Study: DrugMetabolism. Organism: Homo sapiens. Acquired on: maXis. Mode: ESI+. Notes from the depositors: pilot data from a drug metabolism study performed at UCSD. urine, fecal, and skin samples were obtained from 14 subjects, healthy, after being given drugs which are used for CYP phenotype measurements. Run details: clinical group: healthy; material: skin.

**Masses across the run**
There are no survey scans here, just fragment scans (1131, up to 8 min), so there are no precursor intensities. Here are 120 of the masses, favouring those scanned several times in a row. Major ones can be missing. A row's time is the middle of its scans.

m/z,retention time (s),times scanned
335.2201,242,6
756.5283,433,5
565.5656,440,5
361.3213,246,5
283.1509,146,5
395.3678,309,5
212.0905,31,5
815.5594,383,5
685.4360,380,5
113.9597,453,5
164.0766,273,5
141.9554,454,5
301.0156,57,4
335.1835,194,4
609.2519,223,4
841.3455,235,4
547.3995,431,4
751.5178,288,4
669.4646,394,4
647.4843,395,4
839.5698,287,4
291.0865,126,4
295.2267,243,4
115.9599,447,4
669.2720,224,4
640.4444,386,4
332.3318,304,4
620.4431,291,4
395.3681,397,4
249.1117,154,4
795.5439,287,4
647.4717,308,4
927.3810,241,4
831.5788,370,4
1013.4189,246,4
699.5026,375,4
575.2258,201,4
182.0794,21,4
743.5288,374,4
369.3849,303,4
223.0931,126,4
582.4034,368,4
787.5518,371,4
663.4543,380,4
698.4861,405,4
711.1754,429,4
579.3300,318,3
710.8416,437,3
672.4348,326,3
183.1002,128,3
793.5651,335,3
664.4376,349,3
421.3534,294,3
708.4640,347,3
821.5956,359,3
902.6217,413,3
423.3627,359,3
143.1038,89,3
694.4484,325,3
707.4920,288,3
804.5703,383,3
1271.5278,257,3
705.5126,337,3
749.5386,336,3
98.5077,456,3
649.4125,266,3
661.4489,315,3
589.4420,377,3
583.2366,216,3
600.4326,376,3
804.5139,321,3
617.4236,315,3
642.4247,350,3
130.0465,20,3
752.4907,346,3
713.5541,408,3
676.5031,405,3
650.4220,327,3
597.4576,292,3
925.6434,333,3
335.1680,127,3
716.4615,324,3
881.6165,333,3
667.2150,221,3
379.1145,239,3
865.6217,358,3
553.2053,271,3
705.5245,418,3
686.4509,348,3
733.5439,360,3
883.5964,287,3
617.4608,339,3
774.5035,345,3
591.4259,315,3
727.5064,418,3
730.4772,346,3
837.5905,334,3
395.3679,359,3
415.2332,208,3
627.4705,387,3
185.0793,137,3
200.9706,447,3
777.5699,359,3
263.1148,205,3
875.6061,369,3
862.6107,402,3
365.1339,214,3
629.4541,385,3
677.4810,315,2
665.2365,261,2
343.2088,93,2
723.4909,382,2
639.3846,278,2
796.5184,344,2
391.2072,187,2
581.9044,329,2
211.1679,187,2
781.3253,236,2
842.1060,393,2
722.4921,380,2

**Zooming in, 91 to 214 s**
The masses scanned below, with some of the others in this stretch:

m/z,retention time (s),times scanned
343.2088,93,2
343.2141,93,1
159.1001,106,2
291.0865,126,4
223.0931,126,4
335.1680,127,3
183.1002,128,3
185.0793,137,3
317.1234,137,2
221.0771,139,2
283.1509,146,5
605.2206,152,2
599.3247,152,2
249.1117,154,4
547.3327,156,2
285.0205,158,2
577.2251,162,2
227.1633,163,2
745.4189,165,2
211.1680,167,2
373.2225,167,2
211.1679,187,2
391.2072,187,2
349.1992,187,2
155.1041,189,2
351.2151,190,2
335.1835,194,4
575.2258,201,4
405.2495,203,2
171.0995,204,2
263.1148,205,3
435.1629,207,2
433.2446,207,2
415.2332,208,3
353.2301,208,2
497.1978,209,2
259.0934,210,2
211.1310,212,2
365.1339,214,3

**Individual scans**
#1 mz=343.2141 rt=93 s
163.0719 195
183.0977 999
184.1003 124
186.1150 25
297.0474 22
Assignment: Formula candidates: C19H27N4O2+, score 0.10. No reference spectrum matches.

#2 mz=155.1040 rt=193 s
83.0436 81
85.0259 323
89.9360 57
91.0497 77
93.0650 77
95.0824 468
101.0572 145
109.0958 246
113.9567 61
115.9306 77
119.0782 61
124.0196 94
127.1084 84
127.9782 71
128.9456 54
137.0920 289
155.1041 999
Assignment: Best ion formula, uncertain: C7H16NaO2+. A better scan would help confirm this. Estimated probability 0.69.
Peaks:
  85.0259 = C2H6NaO2+ (loss of C5H10)
  137.0920 = C7H14NaO+ (loss of H2O)
  155.1041 = C7H16NaO2+ precursor

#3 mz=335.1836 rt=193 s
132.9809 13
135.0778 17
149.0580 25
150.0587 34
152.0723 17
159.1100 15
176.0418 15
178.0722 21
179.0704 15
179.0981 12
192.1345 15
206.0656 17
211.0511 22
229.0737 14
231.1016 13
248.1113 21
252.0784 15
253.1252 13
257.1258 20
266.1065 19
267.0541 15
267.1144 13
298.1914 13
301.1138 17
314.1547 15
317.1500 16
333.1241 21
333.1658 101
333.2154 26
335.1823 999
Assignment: Best ion formula, uncertain: C17H28NaO5+. This ion alone may not settle the call.

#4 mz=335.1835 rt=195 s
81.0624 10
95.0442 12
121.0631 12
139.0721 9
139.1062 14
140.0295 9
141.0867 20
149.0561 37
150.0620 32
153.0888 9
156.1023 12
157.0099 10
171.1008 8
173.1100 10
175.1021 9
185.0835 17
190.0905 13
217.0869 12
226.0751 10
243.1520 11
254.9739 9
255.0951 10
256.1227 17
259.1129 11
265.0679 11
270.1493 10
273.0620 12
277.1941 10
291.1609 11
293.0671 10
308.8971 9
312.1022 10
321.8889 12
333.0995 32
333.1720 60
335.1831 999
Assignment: Best ion formula, uncertain: C17H28NaO5+. This ion alone may not settle the call.

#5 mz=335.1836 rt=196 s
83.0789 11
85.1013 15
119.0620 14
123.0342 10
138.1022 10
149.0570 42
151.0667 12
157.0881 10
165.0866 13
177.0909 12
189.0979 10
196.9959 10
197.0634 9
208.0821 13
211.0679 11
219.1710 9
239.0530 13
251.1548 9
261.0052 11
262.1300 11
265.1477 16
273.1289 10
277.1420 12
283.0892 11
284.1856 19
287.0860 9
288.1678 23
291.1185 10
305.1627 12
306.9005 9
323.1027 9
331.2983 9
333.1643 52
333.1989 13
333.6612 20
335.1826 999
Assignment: Best ion formula, uncertain: C17H28NaO5+. This ion alone may not settle the call.

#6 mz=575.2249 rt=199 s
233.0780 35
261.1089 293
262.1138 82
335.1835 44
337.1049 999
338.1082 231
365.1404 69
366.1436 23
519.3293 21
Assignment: Best ion formula, uncertain: C31H36NaO9+. Estimated probability 0.60.
Peaks:
  365.1404 = C22H21O5+

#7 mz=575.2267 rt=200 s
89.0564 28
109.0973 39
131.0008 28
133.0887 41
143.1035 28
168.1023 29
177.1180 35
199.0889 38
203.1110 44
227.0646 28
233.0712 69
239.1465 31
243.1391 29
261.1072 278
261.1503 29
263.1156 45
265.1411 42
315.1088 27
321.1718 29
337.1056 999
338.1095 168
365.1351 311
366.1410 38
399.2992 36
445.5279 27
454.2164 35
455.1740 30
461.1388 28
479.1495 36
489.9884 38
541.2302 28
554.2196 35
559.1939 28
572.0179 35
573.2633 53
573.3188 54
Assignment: Likely formula C31H36O9 ([M+Na]+, ion C31H36NaO9+). Estimated probability 0.74.
Peaks:
  261.1072 = C13H18NaO4+

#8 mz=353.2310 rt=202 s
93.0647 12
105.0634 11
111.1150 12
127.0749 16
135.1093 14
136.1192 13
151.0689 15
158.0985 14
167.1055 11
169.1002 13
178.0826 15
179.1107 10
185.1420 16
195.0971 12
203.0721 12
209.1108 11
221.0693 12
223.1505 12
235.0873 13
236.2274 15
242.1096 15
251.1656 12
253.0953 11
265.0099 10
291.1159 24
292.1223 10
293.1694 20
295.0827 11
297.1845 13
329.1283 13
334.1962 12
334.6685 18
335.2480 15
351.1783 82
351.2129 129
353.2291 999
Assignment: Best ion formula, uncertain: C20H33O5+. This ion alone may not settle the call.

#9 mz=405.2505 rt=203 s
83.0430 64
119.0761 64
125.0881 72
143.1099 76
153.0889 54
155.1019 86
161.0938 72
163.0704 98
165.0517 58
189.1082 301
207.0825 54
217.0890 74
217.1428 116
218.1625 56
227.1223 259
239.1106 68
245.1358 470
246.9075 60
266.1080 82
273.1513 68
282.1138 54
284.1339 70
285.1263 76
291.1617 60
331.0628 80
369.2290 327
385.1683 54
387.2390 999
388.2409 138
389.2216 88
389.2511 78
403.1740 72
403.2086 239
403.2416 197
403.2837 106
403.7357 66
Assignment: Best ion formula, uncertain: C20H37O8+.
Peaks:
  153.0889 = C9H13O2+
  161.0938 = C11H13O+
  217.1428 = C11H21O4+
  239.1106 = C9H19O7+
  245.1358 = C12H21O5+
  369.2290 = C20H33O6+ (loss of 2 H2O)
  387.2390 = C20H35O7+ (loss of H2O)

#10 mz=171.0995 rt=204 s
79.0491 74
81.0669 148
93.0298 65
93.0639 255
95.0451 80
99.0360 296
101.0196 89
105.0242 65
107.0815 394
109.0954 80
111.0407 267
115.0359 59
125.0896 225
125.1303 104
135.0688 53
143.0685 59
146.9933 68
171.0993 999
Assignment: Ion formula C9H15O3+; adduct and structure open. A better scan would help confirm this. Some main peaks are unassigned, so the spectrum may be mixed.

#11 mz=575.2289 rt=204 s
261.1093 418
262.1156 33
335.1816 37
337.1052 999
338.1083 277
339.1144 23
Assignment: Best ion formula, uncertain: C31H36NaO9+. Estimated probability 0.60.

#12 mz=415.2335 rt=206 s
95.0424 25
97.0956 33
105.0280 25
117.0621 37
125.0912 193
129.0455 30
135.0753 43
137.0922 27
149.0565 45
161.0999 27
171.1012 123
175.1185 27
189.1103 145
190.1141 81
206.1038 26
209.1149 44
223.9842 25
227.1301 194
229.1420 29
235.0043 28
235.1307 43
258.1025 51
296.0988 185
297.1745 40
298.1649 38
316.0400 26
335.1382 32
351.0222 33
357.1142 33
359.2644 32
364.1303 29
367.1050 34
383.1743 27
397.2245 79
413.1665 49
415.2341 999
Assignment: Ion formula C21H35O8+; adduct and structure open. This ion alone may not settle the call.

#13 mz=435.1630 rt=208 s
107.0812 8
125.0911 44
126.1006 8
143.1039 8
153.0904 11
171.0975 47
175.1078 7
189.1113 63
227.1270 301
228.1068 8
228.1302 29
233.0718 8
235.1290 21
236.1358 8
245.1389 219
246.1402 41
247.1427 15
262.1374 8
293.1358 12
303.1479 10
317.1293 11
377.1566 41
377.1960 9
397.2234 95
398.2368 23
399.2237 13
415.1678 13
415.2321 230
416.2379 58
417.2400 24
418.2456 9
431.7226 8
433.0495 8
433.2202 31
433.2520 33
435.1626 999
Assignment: Best ion formula, uncertain: C20H28NaO9+. A better scan would help confirm this. Estimated probability 0.75.
Peaks:
  171.0975 = C7H16NaO3+
  189.1113 = C9H17O4+
  227.1270 = C12H19O4+
  235.1290 = C12H20NaO3+
  245.1389 = C12H21O5+
  435.1626 = C20H28NaO9+ precursor

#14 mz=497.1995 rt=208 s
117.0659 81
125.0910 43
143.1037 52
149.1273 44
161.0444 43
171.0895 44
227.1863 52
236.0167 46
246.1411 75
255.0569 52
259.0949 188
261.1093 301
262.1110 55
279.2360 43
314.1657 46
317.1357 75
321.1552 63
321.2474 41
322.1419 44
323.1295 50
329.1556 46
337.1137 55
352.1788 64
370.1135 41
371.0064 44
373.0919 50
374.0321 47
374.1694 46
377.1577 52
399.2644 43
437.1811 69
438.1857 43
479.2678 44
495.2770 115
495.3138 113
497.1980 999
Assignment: Best ion formula, uncertain: C22H34NaO11+. A better scan would help confirm this. Estimated probability 0.73.
Peaks:
  161.0444 = C6H9O5+
  317.1357 = C16H22NaO5+
  321.1552 = C14H25O8+
  337.1137 = C13H21O10+
  437.1811 = C22H29O9+
  497.1980 = C22H34NaO11+ precursor

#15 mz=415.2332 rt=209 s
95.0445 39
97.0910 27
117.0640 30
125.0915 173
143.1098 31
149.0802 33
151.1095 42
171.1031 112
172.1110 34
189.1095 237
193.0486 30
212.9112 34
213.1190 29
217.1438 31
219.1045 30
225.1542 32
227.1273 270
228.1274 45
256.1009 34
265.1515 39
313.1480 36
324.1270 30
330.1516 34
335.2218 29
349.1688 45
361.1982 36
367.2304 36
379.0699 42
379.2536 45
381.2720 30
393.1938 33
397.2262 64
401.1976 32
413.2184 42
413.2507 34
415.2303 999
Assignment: Ion formula C21H35O8+; adduct and structure open. This ion alone may not settle the call.

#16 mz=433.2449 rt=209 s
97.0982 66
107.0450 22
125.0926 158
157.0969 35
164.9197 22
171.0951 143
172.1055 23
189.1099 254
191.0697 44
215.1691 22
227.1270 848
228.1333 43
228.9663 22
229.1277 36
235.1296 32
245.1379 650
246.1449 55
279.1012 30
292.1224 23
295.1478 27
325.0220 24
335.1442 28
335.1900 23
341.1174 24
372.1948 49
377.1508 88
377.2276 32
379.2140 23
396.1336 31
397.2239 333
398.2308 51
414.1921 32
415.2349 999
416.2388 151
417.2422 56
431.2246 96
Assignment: Best ion formula, uncertain: C21H37O9+.
Peaks:
  189.1099 = C9H17O4+
  191.0697 = C11H11O3+
  227.1270 = C12H19O4+
  245.1379 = C12H21O5+
  397.2239 = C21H33O7+ (loss of 2 H2O)
  415.2349 = C21H35O8+ (loss of H2O)

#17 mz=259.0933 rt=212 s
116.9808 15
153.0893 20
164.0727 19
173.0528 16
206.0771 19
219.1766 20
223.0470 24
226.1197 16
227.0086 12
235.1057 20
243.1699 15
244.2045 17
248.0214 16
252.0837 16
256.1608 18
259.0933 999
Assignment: Best ion formula, uncertain: C13H16NaO4+. A better scan would help confirm this.

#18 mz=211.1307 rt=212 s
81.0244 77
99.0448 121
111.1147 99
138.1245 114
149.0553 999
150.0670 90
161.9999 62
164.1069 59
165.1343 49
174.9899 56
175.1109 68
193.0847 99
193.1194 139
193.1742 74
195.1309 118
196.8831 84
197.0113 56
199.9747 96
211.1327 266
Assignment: Ion formula C12H19O3+; adduct and structure open. A better scan would help confirm this. Some main peaks are unassigned, so the spectrum may be mixed.

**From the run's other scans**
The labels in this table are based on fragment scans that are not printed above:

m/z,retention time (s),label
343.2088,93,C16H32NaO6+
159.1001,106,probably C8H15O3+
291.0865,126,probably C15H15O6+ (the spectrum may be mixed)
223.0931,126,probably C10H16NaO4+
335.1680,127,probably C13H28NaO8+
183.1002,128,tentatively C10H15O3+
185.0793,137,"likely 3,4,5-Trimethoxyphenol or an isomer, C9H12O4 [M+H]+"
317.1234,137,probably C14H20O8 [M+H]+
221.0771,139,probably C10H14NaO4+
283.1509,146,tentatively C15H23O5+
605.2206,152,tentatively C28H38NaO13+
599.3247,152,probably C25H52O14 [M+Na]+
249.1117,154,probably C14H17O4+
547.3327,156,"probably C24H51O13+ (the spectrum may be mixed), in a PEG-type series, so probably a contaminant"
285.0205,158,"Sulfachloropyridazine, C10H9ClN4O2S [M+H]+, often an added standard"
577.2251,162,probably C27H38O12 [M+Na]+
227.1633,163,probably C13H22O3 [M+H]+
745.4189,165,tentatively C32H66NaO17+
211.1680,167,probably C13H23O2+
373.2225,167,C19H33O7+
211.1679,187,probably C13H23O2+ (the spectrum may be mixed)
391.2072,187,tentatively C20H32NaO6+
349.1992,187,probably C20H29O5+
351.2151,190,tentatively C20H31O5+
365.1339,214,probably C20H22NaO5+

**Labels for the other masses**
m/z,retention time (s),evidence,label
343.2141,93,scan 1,no label
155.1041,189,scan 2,tentatively C7H16NaO2+
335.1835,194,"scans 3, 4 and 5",tentatively C17H28NaO5+
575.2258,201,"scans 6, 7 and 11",probably C31H36O9 [M+Na]+
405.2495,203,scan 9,tentatively C20H37O8+
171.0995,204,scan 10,probably C9H15O3+ (the spectrum may be mixed)
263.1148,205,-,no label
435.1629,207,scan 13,tentatively C20H28NaO9+
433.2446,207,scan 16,tentatively C21H37O9+
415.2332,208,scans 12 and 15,probably C21H35O8+
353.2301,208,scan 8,tentatively C20H33O5+
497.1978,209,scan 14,tentatively C22H34NaO11+
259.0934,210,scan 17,tentatively C13H16NaO4+
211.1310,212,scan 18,probably C12H19O3+ (the spectrum may be mixed)